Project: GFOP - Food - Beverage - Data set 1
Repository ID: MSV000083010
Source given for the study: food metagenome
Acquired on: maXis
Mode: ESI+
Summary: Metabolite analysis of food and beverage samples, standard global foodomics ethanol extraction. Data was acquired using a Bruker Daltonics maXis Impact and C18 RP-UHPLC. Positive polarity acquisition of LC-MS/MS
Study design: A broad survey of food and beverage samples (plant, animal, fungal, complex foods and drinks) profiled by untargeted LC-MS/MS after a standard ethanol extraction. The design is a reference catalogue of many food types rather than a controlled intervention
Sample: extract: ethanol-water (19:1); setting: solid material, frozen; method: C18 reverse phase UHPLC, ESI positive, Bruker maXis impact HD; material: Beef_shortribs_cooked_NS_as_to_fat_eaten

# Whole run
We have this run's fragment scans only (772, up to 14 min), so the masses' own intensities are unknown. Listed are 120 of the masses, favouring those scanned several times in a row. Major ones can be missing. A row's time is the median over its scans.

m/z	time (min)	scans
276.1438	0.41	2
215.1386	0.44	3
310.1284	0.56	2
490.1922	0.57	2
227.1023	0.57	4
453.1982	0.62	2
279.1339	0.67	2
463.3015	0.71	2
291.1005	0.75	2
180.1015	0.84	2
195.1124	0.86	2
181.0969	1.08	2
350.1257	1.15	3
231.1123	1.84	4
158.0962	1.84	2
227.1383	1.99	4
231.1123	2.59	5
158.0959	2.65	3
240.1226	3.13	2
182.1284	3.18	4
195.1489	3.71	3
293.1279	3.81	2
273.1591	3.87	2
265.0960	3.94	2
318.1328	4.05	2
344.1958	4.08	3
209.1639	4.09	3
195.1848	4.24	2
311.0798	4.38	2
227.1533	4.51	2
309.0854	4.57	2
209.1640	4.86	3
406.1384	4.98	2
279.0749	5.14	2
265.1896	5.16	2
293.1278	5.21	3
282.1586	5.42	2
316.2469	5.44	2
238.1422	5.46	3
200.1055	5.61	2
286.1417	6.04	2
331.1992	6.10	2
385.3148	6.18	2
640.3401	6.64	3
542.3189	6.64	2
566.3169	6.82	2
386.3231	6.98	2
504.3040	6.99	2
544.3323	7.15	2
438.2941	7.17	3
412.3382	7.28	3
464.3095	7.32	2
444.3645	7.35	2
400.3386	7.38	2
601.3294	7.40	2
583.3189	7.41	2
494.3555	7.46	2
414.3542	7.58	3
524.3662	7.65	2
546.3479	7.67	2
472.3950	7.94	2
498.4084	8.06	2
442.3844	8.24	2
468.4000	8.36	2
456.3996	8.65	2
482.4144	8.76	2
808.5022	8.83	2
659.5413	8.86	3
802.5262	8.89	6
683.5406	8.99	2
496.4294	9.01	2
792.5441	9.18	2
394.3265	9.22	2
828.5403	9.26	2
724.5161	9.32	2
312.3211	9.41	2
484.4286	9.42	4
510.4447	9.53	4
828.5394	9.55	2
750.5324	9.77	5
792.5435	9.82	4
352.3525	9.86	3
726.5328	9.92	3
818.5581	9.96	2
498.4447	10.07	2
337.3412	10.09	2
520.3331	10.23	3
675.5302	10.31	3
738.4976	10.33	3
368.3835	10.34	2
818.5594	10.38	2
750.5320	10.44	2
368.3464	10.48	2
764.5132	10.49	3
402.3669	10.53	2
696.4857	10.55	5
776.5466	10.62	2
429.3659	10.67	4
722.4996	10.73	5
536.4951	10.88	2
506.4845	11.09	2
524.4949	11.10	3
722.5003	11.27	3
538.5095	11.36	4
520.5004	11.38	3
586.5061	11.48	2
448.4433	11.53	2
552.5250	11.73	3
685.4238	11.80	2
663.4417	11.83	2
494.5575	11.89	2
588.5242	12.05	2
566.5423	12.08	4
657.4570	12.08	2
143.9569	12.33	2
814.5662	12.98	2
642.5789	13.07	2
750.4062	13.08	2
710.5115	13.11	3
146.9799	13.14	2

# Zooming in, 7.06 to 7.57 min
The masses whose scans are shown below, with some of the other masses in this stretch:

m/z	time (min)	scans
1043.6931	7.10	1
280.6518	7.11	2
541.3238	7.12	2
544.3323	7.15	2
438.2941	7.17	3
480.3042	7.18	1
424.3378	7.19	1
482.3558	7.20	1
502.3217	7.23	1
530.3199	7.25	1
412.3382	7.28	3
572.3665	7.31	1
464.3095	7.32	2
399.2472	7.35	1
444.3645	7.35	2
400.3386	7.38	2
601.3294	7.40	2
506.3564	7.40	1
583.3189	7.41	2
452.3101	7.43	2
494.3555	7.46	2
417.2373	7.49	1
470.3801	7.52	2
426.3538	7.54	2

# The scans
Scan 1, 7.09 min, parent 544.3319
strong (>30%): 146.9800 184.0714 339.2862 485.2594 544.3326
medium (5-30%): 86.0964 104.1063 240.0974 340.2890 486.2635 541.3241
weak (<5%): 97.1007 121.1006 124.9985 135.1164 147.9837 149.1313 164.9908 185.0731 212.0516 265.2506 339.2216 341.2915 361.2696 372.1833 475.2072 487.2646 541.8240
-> Ion C26H52NNaO7P+, likely [M+Na]+ of C26H52NO7P; structure open. Likely class: Glycerophospholipids.
Peak formulas, by exact mass: 86.0964 C5H12N+; 104.1063 C5H14NO+; 146.9800 C2H5NaO4P+; 164.9908 C2H7NaO5P+; 485.2594 C23H43NaO7P+ loss of C3H9N

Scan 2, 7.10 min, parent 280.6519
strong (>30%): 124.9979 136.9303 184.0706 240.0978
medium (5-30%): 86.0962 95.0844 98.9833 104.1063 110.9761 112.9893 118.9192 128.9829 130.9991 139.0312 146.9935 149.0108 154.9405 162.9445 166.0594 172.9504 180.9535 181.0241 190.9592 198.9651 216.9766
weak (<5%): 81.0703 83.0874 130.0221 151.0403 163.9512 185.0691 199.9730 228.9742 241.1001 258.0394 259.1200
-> Likely inorganic or metal-containing ion. This scan alone may not settle the call.

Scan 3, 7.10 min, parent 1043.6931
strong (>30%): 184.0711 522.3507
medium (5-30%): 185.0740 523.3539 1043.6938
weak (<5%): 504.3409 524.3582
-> Comes out with scan 1, and the two masses fit one molecule, C26H52NO7P, as [M+Na]+ there and [2M+H]+ here. So this ion is probably C52H105N2O14P2+.
Peak formulas, by exact mass: 184.0711 C5H15NO4P+; 1043.6938 precursor

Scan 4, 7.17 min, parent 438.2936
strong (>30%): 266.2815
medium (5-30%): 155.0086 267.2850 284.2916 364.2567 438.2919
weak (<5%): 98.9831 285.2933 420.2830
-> C21H44NO6P, seen as [M+H]+: LPE O-16:1. Compound class: ether lysophosphatidylethanolamine.
Peak formulas, by exact mass: 98.9831 H4O4P+; 155.0086 C3H8O5P+; 266.2815 C18H36N+ loss of C3H9O6P; 438.2919 precursor

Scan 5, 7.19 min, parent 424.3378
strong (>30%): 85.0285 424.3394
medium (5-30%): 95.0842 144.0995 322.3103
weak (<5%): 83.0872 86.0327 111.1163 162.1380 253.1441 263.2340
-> Composition C25H46NO4+; not identified further. Likely class: Fatty Acyls.
Peak formulas, by exact mass: 85.0285 C4H5O2+; 95.0842 C7H11+; 111.1163 C8H15+; 144.0995 C7H14NO2+; 253.1441 C14H21O4+ loss of C11H25N; 263.2340 C18H31O+ loss of C7H15NO3; 322.3103 C21H40NO+ loss of C4H6O3; 424.3394 precursor

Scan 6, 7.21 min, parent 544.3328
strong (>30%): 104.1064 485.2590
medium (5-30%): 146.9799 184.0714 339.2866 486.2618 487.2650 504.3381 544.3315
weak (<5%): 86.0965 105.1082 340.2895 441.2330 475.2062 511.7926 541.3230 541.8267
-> [M+Na]+ of C26H52NO7P. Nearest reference: LPC 18:1; the fit is partial. (lysophosphatidylcholine).
Peak formulas, by exact mass: 86.0965 C5H12N+; 104.1064 C5H14NO+; 146.9799 C2H5NaO4P+; 441.2330 C21H39NaO6P+ loss of C5H13NO; 485.2590 C23H43NaO7P+ loss of C3H9N; 544.3315 precursor

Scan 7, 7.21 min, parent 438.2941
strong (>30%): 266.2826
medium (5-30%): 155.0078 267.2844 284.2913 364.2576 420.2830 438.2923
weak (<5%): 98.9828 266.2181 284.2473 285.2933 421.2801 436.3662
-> Level 3: C21H44NO6P | [M+H]+ | LPE O-16:1 or isomer. Belongs to ether lysophosphatidylethanolamine.
Peak formulas, by exact mass: 98.9828 H4O4P+; 155.0078 C3H8O5P+; 266.2826 C18H36N+ loss of C3H9O6P; 284.2913 C18H38NO+ loss of C3H7O5P; 364.2576 C18H39NO4P+ loss of C3H6O2; 420.2830 C21H43NO5P+ loss of H2O; 438.2923 precursor

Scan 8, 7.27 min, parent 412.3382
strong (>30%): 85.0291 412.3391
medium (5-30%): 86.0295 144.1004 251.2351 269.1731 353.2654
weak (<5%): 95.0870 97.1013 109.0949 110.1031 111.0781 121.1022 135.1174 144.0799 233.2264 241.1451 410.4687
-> acylcarnitine; CAR 17:1; C24H45NO4; [M+H]+. Double-bond position and branching are not determined.
Peak formulas, by exact mass: 85.0291 C4H5O2+; 97.1013 C7H13+; 111.0781 C7H11O+; 121.1022 C9H13+; 135.1174 C10H15+; 144.1004 C7H14NO2+; 233.2264 C17H29+ loss of C7H17NO4; 241.1451 C13H21O4+ loss of C11H25N; 251.2351 C17H31O+ loss of C7H15NO3; 269.1731 C15H25O4+ loss of C9H21N; 353.2654 C21H37O4+ loss of C3H9N; 412.3391 precursor

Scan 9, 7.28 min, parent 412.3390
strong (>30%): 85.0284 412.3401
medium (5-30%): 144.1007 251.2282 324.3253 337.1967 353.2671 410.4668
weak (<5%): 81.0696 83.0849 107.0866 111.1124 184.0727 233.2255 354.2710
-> CAR 17:1, C24H45NO4, [M+H]+; acylcarnitine by its class-specific fragments. The chain is known only by its carbons and double bonds.
Peak formulas, by exact mass: 81.0696 C6H9+; 83.0849 C6H11+; 85.0284 C4H5O2+; 107.0866 C8H11+; 144.1007 C7H14NO2+; 233.2255 C17H29+ loss of C7H17NO4; 324.3253 C21H42NO+ loss of C3H4O3; 353.2671 C21H37O4+ loss of C3H9N; 412.3401 precursor

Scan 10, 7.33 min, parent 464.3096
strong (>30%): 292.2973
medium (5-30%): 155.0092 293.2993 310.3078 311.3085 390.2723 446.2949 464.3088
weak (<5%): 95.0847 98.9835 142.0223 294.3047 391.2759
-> Ion C23H47NO6P+, likely [M+H]+ of C23H46NO6P; structure open. Likely class: Glycerophospholipids.
Peak formulas, by exact mass: 155.0092 C3H8O5P+; 292.2973 C20H38N+ loss of C3H9O6P; 310.3078 C20H40NO+ loss of C3H7O5P; 390.2723 C20H41NO4P+ loss of C3H6O2; 464.3088 precursor
Chance of each structure for C23H46NO6P [M+H]+: 0.14 CCCCCC=CCC=CCCCCCCCCNCCOP(=O)(O)OCC(O)CO (in silico); 0.86 none of these

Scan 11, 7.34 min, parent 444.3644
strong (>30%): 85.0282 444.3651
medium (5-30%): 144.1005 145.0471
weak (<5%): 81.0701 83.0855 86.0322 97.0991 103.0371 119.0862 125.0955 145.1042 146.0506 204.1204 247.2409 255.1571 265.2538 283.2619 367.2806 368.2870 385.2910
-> [M+H]+ of CAR 18:0;O, C25H49NO5 (rule-based lipid annotation).
Peak formulas, by exact mass: 85.0282 C4H5O2+; 119.0862 C9H11+; 144.1005 C7H14NO2+; 145.0471 C6H9O4+; 204.1204 C9H18NO4+; 265.2538 C18H33O+ loss of C7H17NO4; 367.2806 C22H39O4+; 444.3651 precursor

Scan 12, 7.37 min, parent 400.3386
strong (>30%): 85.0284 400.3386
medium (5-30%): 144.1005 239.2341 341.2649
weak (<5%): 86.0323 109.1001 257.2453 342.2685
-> Composition C23H46NO4+; not identified further. Likely class: Fatty Acyls.
Peak formulas, by exact mass: 85.0284 C4H5O2+; 144.1005 C7H14NO2+; 239.2341 C16H31O+ loss of C7H15NO3; 341.2649 C20H37O4+ loss of C3H9N; 400.3386 precursor

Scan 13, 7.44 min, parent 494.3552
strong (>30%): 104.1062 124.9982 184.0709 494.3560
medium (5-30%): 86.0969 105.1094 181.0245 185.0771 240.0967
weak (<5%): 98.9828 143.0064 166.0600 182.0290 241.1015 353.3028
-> Ion C25H53NO6P+, likely [M+H]+ of C25H52NO6P; structure open. Likely class: Glycerophospholipids.
Peak formulas, by exact mass: 86.0969 C5H12N+; 104.1062 C5H14NO+; 124.9982 C2H6O4P+; 166.0600 C5H13NO3P+; 181.0245 C5H10O5P+; 184.0709 C5H15NO4P+; 240.0967 C8H19NO5P+; 494.3560 precursor

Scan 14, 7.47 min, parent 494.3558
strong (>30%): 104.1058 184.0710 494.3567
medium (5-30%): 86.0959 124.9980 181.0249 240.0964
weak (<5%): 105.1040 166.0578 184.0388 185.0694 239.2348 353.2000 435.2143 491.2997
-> Ion C25H53NO6P+, likely [M+H]+ of C25H52NO6P; structure open. Likely class: Glycerophospholipids.
Peak formulas, by exact mass: 86.0959 C5H12N+; 104.1058 C5H14NO+; 124.9980 C2H6O4P+; 181.0249 C5H10O5P+; 184.0710 C5H15NO4P+; 240.0964 C8H19NO5P+; 494.3567 precursor

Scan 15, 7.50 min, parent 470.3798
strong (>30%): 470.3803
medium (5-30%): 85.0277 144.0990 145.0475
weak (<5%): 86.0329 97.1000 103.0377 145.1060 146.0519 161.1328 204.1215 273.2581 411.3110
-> [M+H]+ of CAR 20:1;O, C27H51NO5 (rule-based lipid annotation).
Peak formulas, by exact mass: 85.0277 C4H5O2+; 97.1000 C7H13+; 103.0377 C4H7O3+; 145.0475 C6H9O4+; 161.1328 C12H17+; 204.1215 C9H18NO4+; 411.3110 C24H43O5+ loss of C3H9N; 470.3803 precursor

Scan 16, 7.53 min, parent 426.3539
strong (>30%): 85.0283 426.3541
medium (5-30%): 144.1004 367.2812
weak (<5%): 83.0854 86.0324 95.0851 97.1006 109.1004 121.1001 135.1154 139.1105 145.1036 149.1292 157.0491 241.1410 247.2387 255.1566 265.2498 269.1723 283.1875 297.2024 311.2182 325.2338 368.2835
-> Level 3: CAR 18:1 | C25H47NO4 | [M+H]+.
Peak formulas, by exact mass: 85.0283 C4H5O2+; 135.1154 C10H15+; 144.1004 C7H14NO2+; 247.2387 C18H31+ loss of C7H17NO4; 265.2498 C18H33O+ loss of C7H15NO3; 269.1723 C15H25O4+ loss of C10H23N; 283.1875 C16H27O4+ loss of C9H21N; 297.2024 C17H29O4+ loss of C8H19N; 311.2182 C18H31O4+ loss of C7H17N; 367.2812 C22H39O4+ loss of C3H9N; 426.3541 precursor

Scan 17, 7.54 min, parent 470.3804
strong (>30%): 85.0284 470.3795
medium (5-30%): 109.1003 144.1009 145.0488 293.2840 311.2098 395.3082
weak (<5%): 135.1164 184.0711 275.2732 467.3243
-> Lipid: CAR 20:1;O (C27H51NO5, [M+H]+).
Peak formulas, by exact mass: 85.0284 C4H5O2+; 109.1003 C8H13+; 135.1164 C10H15+; 144.1009 C7H14NO2+; 145.0488 C6H9O4+; 275.2732 C20H35+ loss of C7H17NO5; 293.2840 C20H37O+ loss of C7H15NO4; 470.3795 precursor

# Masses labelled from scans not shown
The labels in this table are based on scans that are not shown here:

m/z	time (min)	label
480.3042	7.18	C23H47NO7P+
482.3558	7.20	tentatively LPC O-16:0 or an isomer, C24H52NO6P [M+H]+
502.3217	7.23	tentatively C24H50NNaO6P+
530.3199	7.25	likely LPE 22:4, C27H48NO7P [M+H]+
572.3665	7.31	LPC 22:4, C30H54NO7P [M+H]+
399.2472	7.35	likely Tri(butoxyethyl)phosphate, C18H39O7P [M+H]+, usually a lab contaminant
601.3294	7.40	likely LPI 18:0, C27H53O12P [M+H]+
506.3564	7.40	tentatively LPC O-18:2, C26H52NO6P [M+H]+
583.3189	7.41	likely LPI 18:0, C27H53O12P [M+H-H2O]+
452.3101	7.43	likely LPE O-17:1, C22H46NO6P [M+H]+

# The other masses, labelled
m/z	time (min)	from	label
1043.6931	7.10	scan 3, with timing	probably [2M+H]+ of the molecule that gives 544.3323 (tentatively LPC 18:1 or an isomer)
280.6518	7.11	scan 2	probably an inorganic or metal-containing ion
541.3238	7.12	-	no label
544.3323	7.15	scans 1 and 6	tentatively LPC 18:1 or an isomer, C26H52NO7P [M+Na]+
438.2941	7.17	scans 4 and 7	putatively LPE O-16:1, C21H44NO6P [M+H]+
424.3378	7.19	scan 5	C25H46NO4+
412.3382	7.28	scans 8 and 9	CAR 17:1, C24H45NO4 [M+H]+
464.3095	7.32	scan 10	probably C23H46NO6P [M+H]+
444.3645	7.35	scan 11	CAR 18:0;O, C25H49NO5 [M+H]+
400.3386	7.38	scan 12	C23H46NO4+
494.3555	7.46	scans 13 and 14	probably C25H52NO6P [M+H]+
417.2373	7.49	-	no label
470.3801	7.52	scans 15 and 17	CAR 20:1;O, C27H51NO5 [M+H]+
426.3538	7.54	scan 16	CAR 18:1, C25H47NO4 [M+H]+

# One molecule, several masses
- At 7.15 min, 2 masses probably come from one molecule, tentatively LPC 18:1 or an isomer (C26H52NO7P): 544.3323 [M+Na]+ and 1043.6931 [2M+H]+.